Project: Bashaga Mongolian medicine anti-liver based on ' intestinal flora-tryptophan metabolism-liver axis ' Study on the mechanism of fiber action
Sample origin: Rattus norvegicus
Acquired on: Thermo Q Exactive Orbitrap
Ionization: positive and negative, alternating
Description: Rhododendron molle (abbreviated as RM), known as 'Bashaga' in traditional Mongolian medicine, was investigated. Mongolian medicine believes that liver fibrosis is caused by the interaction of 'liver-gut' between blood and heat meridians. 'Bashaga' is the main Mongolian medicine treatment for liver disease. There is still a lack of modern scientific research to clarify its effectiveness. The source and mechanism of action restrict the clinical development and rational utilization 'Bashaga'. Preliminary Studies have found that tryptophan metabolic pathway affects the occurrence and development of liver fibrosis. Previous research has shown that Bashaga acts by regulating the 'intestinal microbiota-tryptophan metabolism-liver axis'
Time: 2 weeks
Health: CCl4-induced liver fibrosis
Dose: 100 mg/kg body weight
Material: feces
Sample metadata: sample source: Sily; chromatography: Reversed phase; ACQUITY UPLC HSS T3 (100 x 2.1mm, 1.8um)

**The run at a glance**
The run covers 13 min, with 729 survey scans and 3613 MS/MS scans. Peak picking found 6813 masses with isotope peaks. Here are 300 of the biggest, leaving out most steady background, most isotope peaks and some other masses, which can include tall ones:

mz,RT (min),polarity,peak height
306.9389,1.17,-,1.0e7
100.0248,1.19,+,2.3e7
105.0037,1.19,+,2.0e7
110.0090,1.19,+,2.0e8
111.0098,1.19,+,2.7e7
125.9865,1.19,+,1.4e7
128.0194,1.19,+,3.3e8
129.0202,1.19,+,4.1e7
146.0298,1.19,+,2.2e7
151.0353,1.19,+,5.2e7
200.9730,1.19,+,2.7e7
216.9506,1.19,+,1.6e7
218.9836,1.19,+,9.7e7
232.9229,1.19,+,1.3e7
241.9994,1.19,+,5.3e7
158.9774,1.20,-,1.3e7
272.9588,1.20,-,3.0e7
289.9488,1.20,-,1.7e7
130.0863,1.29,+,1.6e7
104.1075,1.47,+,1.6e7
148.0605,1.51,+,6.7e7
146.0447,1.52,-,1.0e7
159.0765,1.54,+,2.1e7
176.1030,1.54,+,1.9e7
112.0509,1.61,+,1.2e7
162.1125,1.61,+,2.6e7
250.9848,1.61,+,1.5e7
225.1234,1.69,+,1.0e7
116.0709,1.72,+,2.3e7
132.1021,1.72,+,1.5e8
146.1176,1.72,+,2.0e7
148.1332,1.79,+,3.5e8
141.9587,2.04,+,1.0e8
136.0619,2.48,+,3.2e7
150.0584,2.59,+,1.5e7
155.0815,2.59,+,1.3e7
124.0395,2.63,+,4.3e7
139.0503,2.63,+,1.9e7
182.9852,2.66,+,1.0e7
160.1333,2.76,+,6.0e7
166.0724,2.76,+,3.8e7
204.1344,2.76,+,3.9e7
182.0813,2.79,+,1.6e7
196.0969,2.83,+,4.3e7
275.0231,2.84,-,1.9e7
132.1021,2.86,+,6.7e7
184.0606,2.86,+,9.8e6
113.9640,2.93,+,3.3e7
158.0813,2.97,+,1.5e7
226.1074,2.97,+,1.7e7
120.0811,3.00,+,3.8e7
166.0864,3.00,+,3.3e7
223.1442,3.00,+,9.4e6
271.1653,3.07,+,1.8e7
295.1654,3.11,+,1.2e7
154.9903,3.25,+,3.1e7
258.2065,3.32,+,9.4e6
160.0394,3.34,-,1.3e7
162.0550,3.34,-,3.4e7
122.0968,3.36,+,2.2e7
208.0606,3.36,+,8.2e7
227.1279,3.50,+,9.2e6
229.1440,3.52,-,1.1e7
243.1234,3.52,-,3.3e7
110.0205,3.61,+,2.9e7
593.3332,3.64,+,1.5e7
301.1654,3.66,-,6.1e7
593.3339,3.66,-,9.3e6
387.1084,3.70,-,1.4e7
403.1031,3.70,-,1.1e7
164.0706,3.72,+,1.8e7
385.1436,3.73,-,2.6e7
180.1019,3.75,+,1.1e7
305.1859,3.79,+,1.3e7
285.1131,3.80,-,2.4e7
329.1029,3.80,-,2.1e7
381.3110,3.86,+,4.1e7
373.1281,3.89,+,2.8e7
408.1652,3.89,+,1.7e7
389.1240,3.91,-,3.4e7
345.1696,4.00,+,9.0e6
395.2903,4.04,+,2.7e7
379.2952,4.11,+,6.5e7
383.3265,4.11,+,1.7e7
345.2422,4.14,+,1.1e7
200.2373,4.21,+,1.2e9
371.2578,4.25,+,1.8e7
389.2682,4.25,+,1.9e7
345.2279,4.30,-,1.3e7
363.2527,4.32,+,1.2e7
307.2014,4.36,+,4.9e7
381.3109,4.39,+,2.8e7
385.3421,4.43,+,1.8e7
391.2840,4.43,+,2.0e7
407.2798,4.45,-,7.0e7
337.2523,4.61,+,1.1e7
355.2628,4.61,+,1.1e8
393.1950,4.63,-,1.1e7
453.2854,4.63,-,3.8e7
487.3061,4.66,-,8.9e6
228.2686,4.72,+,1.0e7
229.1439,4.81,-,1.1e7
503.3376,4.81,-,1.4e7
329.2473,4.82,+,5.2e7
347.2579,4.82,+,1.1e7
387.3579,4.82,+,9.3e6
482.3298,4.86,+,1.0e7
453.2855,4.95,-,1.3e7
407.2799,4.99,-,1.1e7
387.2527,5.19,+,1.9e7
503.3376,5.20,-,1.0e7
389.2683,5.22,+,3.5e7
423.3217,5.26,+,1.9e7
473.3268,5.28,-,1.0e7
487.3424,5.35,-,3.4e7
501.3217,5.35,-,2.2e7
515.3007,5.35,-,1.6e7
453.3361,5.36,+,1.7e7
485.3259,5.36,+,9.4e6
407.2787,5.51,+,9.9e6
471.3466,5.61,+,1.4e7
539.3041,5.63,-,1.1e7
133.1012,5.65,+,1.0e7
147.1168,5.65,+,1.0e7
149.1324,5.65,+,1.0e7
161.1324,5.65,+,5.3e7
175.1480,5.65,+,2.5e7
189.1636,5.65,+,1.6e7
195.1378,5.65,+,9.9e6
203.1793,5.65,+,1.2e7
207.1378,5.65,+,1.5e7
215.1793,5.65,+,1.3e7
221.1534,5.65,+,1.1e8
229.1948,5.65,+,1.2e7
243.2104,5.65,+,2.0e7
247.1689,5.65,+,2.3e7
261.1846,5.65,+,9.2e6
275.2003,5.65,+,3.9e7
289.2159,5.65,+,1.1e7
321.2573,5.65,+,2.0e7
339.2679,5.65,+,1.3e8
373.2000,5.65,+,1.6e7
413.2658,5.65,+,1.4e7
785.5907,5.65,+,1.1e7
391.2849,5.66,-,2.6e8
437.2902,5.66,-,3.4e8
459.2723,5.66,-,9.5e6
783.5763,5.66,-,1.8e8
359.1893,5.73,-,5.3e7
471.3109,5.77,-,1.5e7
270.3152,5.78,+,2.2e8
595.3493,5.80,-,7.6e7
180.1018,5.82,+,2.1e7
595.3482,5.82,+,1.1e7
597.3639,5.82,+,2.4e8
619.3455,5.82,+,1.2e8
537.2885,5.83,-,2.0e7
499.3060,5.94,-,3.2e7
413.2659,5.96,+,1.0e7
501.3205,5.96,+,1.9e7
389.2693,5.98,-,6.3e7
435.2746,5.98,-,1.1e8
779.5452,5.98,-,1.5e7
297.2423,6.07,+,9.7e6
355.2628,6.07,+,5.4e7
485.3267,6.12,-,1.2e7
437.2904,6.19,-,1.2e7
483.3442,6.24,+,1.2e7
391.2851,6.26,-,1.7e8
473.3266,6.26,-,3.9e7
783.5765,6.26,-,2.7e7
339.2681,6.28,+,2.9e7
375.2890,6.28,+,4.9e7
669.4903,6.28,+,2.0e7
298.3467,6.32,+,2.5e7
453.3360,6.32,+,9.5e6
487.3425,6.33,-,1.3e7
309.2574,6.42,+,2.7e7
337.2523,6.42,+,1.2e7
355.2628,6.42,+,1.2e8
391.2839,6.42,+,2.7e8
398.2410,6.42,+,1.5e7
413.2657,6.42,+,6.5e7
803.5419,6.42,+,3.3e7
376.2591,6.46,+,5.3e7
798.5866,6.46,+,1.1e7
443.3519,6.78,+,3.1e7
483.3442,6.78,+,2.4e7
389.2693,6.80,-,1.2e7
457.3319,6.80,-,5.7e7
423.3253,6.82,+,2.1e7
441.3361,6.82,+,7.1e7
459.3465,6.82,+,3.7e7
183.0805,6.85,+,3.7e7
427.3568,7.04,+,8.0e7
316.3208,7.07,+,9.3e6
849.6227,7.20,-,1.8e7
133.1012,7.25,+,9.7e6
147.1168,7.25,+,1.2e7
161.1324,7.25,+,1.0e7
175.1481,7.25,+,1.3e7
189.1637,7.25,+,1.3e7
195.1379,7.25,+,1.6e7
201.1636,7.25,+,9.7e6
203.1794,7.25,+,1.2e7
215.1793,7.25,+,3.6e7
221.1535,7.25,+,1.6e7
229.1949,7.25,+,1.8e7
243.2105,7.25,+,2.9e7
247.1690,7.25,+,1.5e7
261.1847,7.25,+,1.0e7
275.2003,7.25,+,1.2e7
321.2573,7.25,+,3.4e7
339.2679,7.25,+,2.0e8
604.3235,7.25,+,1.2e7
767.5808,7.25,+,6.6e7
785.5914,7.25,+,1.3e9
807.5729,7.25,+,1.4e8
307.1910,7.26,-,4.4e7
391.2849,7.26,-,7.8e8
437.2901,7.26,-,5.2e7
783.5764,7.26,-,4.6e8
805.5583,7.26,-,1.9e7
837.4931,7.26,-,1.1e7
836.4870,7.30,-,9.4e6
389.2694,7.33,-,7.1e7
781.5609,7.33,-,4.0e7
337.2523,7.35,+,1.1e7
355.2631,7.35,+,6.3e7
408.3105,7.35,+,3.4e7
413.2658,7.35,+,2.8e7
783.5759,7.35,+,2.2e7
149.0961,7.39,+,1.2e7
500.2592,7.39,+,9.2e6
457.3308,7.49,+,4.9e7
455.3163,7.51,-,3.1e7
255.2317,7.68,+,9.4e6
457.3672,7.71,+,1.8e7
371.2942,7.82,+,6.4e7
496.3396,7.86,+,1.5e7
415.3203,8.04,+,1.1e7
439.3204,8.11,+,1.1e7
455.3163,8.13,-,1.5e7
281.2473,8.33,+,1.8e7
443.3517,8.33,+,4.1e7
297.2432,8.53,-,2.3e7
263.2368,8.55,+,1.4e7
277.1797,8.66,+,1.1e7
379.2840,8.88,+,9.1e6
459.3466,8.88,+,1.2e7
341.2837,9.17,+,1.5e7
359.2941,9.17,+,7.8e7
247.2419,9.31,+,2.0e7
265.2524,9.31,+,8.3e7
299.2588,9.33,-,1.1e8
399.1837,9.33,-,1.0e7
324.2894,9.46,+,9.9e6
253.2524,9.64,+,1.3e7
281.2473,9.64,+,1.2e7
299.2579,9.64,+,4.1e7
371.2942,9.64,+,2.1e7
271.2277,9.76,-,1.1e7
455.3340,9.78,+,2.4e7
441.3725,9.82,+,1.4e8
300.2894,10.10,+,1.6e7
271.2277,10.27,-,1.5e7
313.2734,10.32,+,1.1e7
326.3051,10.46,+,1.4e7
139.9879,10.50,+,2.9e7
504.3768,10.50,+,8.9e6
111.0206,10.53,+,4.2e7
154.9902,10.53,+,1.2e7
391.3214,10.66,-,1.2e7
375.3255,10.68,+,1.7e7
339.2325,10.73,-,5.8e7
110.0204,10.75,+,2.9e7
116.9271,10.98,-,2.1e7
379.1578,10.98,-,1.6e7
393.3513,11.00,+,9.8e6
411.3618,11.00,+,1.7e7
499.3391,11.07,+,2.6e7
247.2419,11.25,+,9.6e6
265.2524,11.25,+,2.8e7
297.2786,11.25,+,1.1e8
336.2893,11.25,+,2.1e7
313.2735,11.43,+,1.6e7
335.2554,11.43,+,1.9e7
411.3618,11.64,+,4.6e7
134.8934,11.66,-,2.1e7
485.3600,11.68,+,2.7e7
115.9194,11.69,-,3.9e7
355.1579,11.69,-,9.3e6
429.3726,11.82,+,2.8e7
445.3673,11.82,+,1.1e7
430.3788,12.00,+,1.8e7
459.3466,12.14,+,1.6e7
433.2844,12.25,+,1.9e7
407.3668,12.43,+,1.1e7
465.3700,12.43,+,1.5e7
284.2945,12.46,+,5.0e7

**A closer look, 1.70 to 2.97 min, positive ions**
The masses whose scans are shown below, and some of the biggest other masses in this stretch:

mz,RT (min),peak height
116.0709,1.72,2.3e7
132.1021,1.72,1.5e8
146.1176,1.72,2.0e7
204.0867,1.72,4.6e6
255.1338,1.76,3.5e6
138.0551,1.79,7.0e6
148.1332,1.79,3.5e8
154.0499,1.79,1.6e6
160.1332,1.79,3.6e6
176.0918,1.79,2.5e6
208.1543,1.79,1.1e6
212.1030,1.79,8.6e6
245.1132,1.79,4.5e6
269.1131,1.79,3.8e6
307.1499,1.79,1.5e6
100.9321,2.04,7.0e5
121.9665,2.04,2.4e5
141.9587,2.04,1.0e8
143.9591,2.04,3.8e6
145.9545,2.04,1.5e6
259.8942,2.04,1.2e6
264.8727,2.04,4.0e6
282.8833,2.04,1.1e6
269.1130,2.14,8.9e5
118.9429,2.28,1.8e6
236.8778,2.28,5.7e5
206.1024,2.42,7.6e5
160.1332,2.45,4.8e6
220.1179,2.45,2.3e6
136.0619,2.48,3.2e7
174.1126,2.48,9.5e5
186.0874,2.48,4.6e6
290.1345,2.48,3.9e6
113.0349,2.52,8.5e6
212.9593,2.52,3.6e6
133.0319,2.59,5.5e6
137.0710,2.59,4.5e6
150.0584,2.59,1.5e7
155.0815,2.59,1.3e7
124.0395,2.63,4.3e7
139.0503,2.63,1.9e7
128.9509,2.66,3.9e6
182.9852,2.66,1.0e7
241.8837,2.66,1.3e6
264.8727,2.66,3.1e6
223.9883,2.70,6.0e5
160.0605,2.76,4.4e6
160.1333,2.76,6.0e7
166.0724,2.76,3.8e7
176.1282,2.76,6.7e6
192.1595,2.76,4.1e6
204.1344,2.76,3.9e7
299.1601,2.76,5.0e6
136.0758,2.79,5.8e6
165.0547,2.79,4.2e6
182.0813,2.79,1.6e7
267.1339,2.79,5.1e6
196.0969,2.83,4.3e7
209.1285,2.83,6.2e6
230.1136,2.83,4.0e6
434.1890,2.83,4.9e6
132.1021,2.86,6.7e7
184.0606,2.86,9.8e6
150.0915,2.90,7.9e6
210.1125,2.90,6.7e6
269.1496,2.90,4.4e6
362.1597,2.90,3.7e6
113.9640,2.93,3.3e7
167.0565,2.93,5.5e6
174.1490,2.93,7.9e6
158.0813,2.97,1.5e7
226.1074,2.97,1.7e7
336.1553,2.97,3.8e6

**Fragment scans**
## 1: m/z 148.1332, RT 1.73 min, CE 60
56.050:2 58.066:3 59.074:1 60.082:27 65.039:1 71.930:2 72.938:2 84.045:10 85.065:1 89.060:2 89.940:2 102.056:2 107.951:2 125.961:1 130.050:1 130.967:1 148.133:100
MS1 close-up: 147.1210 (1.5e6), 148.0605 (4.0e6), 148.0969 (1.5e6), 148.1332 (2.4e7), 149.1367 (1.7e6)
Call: Ion formula C7H18NO2+; adduct and structure open. (p = 0.99).
Annotated peaks: m/z 56.050 C3H6N+ | m/z 58.066 C3H8N+ loss of C4H10O2 | m/z 60.082 C3H10N+ loss of C4H8O2 | m/z 65.039 C5H5+ | m/z 148.133 precursor
Candidates for C7H18NO2 [M]+, with the chance of each: 2,4-dihydroxybutyl(trimethyl)azanium, C[N+](C)(C)CC(O)CCO (15%) | 2-(2-hydroxyethoxy)ethyl-trimethylazanium, C[N+](C)(C)CCOCCO (11%) | CC(O)C(O)C[N+](C)(C)C (in silico) (9%) | 1,3-dihydroxybutan-2-yl(trimethyl)azanium, CC(O)C(CO)[N+](C)(C)C (5%) | other (60%)

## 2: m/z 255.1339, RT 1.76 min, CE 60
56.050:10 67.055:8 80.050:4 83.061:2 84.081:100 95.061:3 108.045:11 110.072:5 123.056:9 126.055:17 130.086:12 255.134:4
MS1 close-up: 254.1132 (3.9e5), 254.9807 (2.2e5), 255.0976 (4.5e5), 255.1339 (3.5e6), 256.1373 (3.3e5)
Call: Ion C12H19N2O4+, likely [M+H]+ of C12H18N2O4; structure open. (p = 0.71).
Annotated peaks: m/z 56.050 C3H6N+ loss of C9H13NO4 | m/z 67.055 C5H7+ loss of C7H12N2O4 | m/z 84.081 C5H10N+ loss of C7H9NO4 | m/z 108.045 C6H6NO+ loss of C6H13NO3 | m/z 123.056 C6H7N2O+ loss of C6H12O3 | m/z 126.055 C6H8NO2+ loss of C6H11NO2 | m/z 130.086 C6H12NO2+ loss of C6H7NO2 | m/z 255.134 precursor
Candidates, with the chance of each: NC(CCCC[n+]1cc(O)cc(CO)c1)C(=O)O as [M]+ (12%) | Pyridosine, Cc1cc(=O)c(O)cn1CCCCC(N)C(=O)O as [M+H]+ (10%) | Cc1c(O)c(=O)ccn1CCCCC(N)C(=O)O as [M+H]+ (4%) | other (74%)

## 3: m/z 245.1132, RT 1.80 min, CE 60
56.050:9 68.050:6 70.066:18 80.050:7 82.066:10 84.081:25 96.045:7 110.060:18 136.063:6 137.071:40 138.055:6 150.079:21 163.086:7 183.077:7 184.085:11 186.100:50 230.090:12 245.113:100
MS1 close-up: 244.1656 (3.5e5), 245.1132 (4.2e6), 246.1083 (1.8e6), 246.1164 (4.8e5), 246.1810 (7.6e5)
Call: C10H16N2O5, seen as [M+H]+; assigned to palythine, COC1C(=N)CC(O)(CO)CC1=NCC(=O)O. (p = 0.91). Likely class: Carboxylic acids and derivatives.
Annotated peaks: m/z 56.050 C3H6N+ loss of C7H11NO5 | m/z 68.050 C4H6N+ loss of C6H11NO5 | m/z 70.066 C4H8N+ loss of C6H9NO5 | m/z 80.050 C5H6N+ loss of C5H11NO5 | m/z 82.066 C5H8N+ loss of C5H9NO5 | m/z 84.081 C5H10N+ loss of C5H7NO5 | m/z 96.045 C5H6NO+ loss of C5H11NO4 | m/z 110.060 C6H8NO+ loss of C4H9NO4 | m/z 136.063 C7H8N2O+• | m/z 137.071 C7H9N2O+ loss of C3H8O4 | m/z 138.055 C7H8NO2+ loss of C3H9NO3 | m/z 150.079 C8H10N2O+• | m/z 163.086 C9H11N2O+ | m/z 183.077 C8H11N2O3+ loss of C2H6O2 | m/z 184.085 C8H12N2O3+• | m/z 230.090 C9H14N2O5+• | m/z 245.113 precursor
Candidates for C10H16N2O5 [M+H]+, with the chance of each: palythine, COC1C(=N)CC(O)(CO)CC1=NCC(=O)O (91%) | other (9%)

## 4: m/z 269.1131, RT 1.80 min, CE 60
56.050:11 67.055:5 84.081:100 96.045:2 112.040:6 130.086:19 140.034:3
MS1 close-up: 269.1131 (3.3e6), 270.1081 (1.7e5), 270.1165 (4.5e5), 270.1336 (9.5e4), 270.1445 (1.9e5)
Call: Ion C12H17N2O5+, likely [M+H]+ of C12H16N2O5; structure open. (p = 0.88).
Annotated peaks: m/z 56.050 C3H6N+ | m/z 67.055 C5H7+ | m/z 84.081 C5H10N+ loss of C7H7NO5 | m/z 112.040 C5H6NO2+ loss of C7H11NO3 | m/z 130.086 C6H12NO2+ loss of C6H5NO3
Candidates for C12H16N2O5 [M+H]+, with the chance of each: NC(CCCCn1cc(C(=O)O)ccc1=O)C(=O)O (25%) | NC(CCCCn1c(C(=O)O)cccc1=O)C(=O)O (in silico) (3%) | other (72%)

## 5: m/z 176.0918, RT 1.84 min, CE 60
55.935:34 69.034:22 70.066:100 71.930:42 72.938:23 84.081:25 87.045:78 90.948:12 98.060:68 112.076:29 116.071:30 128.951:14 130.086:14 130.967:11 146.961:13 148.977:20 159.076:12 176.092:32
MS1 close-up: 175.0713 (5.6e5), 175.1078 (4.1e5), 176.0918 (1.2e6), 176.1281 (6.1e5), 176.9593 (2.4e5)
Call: Ion C7H14NO4+, likely [M+H]+ of C7H13NO4; structure open. (p = 0.96). Likely class: Carboxylic acids and derivatives.
Annotated peaks: m/z 69.034 C4H5O+ loss of C3H9NO3 | m/z 70.066 C4H8N+ loss of C3H6O4 | m/z 84.081 C5H10N+ loss of C2H4O4 | m/z 87.045 C4H7O2+ loss of C3H7NO2 | m/z 98.060 C5H8NO+ loss of C2H6O3 | m/z 112.076 C6H10NO+ loss of CH2O2 + H2O | m/z 116.071 C5H10NO2+ loss of C2H4O2 | m/z 130.086 C6H12NO2+ loss of CH2O2 | m/z 176.092 precursor
Candidates for C7H13NO4 [M+H]+, with the chance of each: Spermidic acid, O=C(O)CCCNCCC(=O)O (39%) | other (61%)

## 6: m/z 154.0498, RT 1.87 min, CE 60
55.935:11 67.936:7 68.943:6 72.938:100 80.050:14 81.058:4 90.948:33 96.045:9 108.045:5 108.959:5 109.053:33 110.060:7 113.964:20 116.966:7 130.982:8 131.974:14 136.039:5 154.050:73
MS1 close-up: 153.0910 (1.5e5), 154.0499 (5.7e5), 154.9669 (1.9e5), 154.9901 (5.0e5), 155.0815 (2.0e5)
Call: Best ion formula, uncertain: C7H8NO3+. Some main peaks are unassigned, so the spectrum may be mixed.

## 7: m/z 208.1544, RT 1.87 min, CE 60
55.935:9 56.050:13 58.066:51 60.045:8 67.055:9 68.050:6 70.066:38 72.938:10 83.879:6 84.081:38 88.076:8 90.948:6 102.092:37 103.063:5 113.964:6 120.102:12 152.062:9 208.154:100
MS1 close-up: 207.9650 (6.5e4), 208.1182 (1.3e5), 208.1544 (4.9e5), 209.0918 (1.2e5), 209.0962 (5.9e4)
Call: Ion formula C9H22NO4+; adduct and structure open. (p = 0.92).
Annotated peaks: m/z 56.050 C3H6N+ | m/z 58.066 C3H8N+ loss of C6H14O4 | m/z 60.045 C2H6NO+ loss of C7H16O3 | m/z 67.055 C5H7+ | m/z 68.050 C4H6N+ | m/z 70.066 C4H8N+ | m/z 84.081 C5H10N+ | m/z 88.076 C4H10NO+ loss of C5H12O3 | m/z 102.092 C5H12NO+ loss of C4H10O3 | m/z 120.102 C5H14NO2+ loss of C4H8O2 | m/z 208.154 precursor

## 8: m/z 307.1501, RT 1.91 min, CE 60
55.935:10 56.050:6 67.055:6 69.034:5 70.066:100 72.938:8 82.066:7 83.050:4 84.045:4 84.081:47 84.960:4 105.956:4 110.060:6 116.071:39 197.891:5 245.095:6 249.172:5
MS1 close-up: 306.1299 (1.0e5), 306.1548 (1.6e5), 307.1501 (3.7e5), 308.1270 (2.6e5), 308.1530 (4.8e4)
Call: Ion C12H23N2O7+, likely [M+H]+ of C12H22N2O7; structure open. (p = 0.92). Likely class: Carboxylic acids and derivatives.
Annotated peaks: m/z 56.050 C3H6N+ | m/z 67.055 C5H7+ | m/z 69.034 C4H5O+ | m/z 70.066 C4H8N+ | m/z 82.066 C5H8N+ | m/z 83.050 C5H7O+ | m/z 84.045 C4H6NO+ | m/z 84.081 C5H10N+ | m/z 110.060 C6H8NO+ loss of C6H15NO6 | m/z 116.071 C5H10NO2+ loss of C7H13NO5

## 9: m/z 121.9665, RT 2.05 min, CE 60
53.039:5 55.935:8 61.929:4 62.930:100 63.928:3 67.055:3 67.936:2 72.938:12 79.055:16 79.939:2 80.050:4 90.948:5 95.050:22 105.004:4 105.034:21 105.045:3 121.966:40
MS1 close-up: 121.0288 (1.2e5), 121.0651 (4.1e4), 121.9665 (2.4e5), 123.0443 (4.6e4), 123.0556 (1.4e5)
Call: Reads as inorganic or metal-containing ion. (p = 0.80)

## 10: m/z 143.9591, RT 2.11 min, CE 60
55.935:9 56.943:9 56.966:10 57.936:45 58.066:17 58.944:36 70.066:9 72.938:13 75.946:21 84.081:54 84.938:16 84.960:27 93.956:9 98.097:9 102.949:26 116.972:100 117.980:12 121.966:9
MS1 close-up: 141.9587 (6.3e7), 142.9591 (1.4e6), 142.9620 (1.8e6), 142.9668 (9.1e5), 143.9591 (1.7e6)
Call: Reads as inorganic or metal-containing ion. (p = 0.80)

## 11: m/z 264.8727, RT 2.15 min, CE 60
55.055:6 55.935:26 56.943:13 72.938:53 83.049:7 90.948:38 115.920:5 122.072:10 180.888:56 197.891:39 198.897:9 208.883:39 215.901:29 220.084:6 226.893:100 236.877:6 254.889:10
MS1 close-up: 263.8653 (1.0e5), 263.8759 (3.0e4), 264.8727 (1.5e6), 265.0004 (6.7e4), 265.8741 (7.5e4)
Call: Reads as inorganic or metal-containing ion. (p = 0.80)

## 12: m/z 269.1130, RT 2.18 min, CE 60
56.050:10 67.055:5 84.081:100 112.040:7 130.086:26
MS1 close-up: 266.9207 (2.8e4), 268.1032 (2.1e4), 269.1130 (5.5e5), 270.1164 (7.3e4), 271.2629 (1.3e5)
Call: Ion C12H17N2O5+, likely [M+H]+ of C12H16N2O5; structure open. (p = 0.88). Likely class: Carboxylic acids and derivatives.
Annotated peaks: m/z 56.050 C3H6N+ | m/z 67.055 C5H7+ | m/z 84.081 C5H10N+ loss of C7H7NO5 | m/z 112.040 C5H6NO2+ loss of C7H11NO3 | m/z 130.086 C6H12NO2+ loss of C6H5NO3
Candidates for C12H16N2O5 [M+H]+, with the chance of each: NC(CCCCn1cc(C(=O)O)ccc1=O)C(=O)O (25%) | NC(CCCCn1c(C(=O)O)cccc1=O)C(=O)O (in silico) (3%) | other (72%)

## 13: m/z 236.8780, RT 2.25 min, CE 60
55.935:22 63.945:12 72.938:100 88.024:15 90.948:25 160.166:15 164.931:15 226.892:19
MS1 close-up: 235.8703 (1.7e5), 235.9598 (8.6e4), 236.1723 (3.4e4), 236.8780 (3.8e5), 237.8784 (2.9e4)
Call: Reads as inorganic or metal-containing ion. (p = 0.80)

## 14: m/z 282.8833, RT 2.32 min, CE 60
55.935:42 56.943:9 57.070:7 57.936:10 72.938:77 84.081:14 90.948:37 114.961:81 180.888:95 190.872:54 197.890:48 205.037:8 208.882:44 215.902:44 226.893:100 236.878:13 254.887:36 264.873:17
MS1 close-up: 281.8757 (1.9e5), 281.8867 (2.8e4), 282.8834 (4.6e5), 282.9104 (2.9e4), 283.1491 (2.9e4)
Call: Reads as inorganic or metal-containing ion. (p = 0.80)

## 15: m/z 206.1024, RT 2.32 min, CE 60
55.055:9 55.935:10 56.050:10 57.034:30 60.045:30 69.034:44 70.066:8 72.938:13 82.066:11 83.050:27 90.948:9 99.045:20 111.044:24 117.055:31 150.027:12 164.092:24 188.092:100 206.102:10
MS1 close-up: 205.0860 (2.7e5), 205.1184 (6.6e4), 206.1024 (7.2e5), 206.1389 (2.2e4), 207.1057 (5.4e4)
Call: Ion C8H16NO5+, likely [M+H]+ of C8H15NO5; structure open. (p = 0.81).
Annotated peaks: m/z 55.055 C4H7+ loss of C4H9NO5 | m/z 56.050 C3H6N+ loss of C5H10O5 | m/z 57.034 C3H5O+ loss of C5H11NO4 | m/z 60.045 C2H6NO+ loss of C6H10O4 | m/z 69.034 C4H5O+ loss of C4H11NO4 | m/z 70.066 C4H8N+ loss of C4H8O5 | m/z 82.066 C5H8N+ loss of C3H8O5 | m/z 83.050 C5H7O+ loss of C3H9NO4 | m/z 99.045 C5H7O2+ loss of C3H9NO3 | m/z 111.044 C6H7O2+ | m/z 117.055 C5H9O3+ loss of C3H7NO2 | m/z 164.092 C6H14NO4+ loss of C2H2O | m/z 188.092 C8H14NO4+ loss of H2O | m/z 206.102 precursor
Candidates for C8H15NO5 [M+H]+, with the chance of each: 1-Deoxy-N-acetylglucosamine, CC(=O)NC1COC(CO)C(O)C1O (15%) | CC(=O)NCC1OC(CO)C(O)C1O (14%) | other (71%)

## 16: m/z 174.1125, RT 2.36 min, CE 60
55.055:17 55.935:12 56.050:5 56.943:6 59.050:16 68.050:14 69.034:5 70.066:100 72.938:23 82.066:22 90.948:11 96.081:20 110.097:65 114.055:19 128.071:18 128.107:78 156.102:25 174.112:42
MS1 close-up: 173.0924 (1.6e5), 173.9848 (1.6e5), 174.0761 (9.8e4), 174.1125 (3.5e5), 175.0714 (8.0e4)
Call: Ion C8H16NO3+, likely [M+H]+ of C8H15NO3; structure open. (p = 0.97).
Annotated peaks: m/z 55.055 C4H7+ loss of C4H9NO3 | m/z 56.050 C3H6N+ loss of C5H10O3 | m/z 59.050 C3H7O+ loss of C5H9NO2 | m/z 68.050 C4H6N+ loss of C4H10O3 | m/z 69.034 C4H5O+ loss of C4H11NO2 | m/z 70.066 C4H8N+ loss of C4H8O3 | m/z 82.066 C5H8N+ loss of C3H8O3 | m/z 96.081 C6H10N+ loss of C2H6O3 | m/z 110.097 C7H12N+ loss of CH2O2 + H2O | m/z 114.055 C5H8NO2+ loss of C3H8O | m/z 128.071 C6H10NO2+ loss of C2H6O | m/z 128.107 C7H14NO+ loss of CH2O2 | m/z 156.102 C8H14NO2+ loss of H2O | m/z 174.112 precursor

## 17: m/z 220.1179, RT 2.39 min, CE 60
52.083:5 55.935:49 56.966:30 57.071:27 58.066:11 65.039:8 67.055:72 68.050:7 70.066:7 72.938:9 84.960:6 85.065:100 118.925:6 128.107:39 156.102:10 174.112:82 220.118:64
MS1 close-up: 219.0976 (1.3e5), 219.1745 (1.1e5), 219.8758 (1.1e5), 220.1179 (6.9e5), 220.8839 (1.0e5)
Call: Ion C9H18NO5+, likely [M+H]+ of C9H17NO5; structure open. (p = 0.98). Likely class: Carboxylic acids and derivatives.
Annotated peaks: m/z 57.071 C4H9+ loss of C5H9NO5 | m/z 58.066 C3H8N+ loss of C6H10O5 | m/z 65.039 C5H5+ | m/z 67.055 C5H7+ loss of C4H11NO5 | m/z 68.050 C4H6N+ loss of C5H12O5 | m/z 70.066 C4H8N+ loss of C5H10O5 | m/z 85.065 C5H9O+ loss of C4H9NO4 | m/z 128.107 C7H14NO+ loss of C2H4O4 | m/z 156.102 C8H14NO2+ loss of CH2O2 + H2O | m/z 174.112 C8H16NO3+ loss of CH2O2 | m/z 220.118 precursor

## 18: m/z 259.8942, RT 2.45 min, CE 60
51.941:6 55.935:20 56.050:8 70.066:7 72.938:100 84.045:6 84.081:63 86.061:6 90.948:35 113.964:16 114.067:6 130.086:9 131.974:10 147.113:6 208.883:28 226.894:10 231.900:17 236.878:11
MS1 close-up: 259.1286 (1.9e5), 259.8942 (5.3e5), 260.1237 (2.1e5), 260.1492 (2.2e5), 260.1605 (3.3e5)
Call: Reads as inorganic or metal-containing ion. (p = 0.80) The spectrum may be mixed.

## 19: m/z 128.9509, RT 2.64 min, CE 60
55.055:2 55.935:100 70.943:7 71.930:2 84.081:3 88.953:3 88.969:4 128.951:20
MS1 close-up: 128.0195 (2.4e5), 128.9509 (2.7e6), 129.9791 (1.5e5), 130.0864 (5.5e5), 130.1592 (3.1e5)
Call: Reads as inorganic or metal-containing ion. (p = 0.80)

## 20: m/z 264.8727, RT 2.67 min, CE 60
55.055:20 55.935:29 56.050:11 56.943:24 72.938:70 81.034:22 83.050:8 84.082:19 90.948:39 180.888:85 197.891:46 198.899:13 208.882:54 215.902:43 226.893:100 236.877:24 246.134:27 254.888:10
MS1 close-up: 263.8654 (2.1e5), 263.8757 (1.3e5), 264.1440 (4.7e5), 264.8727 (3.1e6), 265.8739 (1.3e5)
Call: Reads as inorganic or metal-containing ion. (p = 0.80)

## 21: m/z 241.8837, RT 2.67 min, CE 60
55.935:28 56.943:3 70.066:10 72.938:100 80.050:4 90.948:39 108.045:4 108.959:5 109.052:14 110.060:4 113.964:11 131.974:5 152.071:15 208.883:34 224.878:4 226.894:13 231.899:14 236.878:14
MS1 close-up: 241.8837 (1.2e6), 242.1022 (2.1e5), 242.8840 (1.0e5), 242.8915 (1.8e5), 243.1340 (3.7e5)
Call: Reads as inorganic or metal-containing ion. (p = 0.80)

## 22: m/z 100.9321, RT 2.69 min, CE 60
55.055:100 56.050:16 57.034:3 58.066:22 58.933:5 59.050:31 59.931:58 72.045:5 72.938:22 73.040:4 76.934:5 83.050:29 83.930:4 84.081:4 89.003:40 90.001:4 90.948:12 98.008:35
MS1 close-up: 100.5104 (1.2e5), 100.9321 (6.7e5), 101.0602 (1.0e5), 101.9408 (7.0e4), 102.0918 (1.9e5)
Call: Losses from the precursor: CO to 72.938.

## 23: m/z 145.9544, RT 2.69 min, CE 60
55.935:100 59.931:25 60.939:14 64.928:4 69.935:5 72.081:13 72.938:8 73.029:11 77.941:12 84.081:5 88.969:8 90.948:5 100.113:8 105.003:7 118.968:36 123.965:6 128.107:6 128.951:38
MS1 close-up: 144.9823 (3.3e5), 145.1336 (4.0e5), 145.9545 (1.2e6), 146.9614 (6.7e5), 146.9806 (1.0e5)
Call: Reads as inorganic or metal-containing ion. (p = 0.80)

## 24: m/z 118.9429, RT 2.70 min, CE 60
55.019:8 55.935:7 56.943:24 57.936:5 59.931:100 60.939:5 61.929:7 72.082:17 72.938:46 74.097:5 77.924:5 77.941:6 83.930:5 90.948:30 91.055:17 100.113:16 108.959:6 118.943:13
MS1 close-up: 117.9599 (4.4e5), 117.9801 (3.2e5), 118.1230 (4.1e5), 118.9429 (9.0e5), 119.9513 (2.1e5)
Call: Reads as inorganic or metal-containing ion. (p = 0.80)

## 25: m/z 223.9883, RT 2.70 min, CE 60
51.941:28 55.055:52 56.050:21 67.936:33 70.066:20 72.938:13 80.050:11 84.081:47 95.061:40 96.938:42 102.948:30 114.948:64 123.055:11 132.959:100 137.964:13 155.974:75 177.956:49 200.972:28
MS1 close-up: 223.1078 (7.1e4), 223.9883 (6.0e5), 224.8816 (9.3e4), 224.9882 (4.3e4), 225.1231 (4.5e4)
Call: Reads as inorganic or metal-containing ion. (p = 0.80)

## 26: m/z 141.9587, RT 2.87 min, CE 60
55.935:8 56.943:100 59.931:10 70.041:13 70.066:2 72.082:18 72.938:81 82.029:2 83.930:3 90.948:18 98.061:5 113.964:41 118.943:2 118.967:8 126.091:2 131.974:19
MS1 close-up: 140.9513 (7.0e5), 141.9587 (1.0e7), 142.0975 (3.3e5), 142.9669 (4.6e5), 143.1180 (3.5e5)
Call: Reads as inorganic or metal-containing ion. (p = 0.80)

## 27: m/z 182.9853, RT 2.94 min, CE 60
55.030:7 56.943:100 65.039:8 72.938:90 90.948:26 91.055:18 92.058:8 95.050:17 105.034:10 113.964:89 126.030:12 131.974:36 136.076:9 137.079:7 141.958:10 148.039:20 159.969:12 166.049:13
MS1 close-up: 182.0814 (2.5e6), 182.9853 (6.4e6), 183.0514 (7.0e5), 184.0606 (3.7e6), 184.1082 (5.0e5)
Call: Reads as inorganic or metal-containing ion. (p = 0.80)

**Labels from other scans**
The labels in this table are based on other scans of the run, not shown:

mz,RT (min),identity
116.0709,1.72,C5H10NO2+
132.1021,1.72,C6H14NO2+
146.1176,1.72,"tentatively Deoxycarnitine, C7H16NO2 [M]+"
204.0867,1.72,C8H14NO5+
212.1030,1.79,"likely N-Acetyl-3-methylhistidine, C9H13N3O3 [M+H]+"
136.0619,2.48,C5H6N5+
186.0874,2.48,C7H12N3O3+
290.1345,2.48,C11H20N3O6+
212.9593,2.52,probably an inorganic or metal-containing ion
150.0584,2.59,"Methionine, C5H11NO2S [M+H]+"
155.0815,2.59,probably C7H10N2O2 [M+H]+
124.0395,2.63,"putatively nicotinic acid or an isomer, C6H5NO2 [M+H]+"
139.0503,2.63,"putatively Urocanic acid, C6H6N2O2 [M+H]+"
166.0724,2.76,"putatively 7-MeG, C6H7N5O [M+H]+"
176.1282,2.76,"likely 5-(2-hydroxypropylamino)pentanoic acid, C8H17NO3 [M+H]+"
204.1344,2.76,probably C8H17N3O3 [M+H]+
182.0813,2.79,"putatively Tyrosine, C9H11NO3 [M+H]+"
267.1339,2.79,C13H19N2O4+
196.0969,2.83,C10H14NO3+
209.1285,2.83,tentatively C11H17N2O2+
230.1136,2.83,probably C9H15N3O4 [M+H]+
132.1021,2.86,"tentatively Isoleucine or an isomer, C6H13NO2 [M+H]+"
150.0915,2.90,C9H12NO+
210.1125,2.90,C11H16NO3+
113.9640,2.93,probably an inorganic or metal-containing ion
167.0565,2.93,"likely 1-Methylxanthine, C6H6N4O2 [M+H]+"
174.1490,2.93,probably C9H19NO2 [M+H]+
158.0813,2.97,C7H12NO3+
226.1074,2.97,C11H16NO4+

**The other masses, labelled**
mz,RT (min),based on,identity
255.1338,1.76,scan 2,probably C12H18N2O4 [M+H]+
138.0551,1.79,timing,probably an in-source fragment of the molecule that gives 245.1132 (palythine)
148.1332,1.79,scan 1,C7H18NO2+
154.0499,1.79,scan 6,tentatively C7H8NO3+ (the spectrum may be mixed)
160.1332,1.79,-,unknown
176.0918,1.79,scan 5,probably C7H13NO4 [M+H]+
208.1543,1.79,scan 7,C9H22NO4+
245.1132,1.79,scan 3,"palythine, C10H16N2O5 [M+H]+"
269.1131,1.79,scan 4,probably C12H16N2O5 [M+H]+
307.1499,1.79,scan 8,probably C12H22N2O7 [M+H]+
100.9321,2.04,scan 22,unknown
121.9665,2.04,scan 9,probably an inorganic or metal-containing ion
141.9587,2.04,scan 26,probably an inorganic or metal-containing ion
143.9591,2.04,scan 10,probably an inorganic or metal-containing ion
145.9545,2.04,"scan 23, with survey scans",probably an isotope peak of 143.9591
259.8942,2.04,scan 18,probably an inorganic or metal-containing ion
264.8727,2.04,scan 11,probably an inorganic or metal-containing ion
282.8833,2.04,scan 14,probably an inorganic or metal-containing ion
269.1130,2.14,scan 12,probably C12H16N2O5 [M+H]+
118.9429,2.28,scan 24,probably an inorganic or metal-containing ion
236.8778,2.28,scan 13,probably an inorganic or metal-containing ion
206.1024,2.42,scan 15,probably C8H15NO5 [M+H]+
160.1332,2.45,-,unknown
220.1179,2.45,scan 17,probably C9H17NO5 [M+H]+
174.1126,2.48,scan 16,probably C8H15NO3 [M+H]+
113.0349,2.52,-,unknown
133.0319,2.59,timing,probably [M+H-NH3]+ of the molecule that gives 150.0584 (Methionine)
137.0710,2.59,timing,probably [M+H-H2O]+ of the molecule that gives 155.0815 (C7H10N2O2)
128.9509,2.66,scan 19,probably an inorganic or metal-containing ion
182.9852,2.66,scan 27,probably an inorganic or metal-containing ion
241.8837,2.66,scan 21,probably an inorganic or metal-containing ion
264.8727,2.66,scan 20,probably an inorganic or metal-containing ion
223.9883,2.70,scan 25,probably an inorganic or metal-containing ion
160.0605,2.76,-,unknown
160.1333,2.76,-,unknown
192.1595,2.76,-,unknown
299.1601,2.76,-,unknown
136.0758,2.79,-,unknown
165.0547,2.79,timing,probably [M+H-NH3]+ of the molecule that gives 182.0813 (putatively Tyrosine)
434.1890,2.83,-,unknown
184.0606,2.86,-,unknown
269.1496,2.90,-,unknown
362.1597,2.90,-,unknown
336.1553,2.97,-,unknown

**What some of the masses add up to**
- At 1.79 min, 2 masses probably come from one molecule, palythine (C10H16N2O5): 245.1132 [M+H]+ and 138.0551 fragment.
- At 2.59 min, 2 masses probably come from one molecule, Methionine (C5H11NO2S): 150.0584 [M+H]+ and 133.0319 [M+H-NH3]+.
- At 2.59 min, 2 masses probably come from one molecule, C7H10N2O2: 155.0815 [M+H]+ and 137.0710 [M+H-H2O]+.
- At 2.79 min, 2 masses probably come from one molecule, putatively Tyrosine (C9H11NO3): 182.0813 [M+H]+ and 165.0547 [M+H-NH3]+.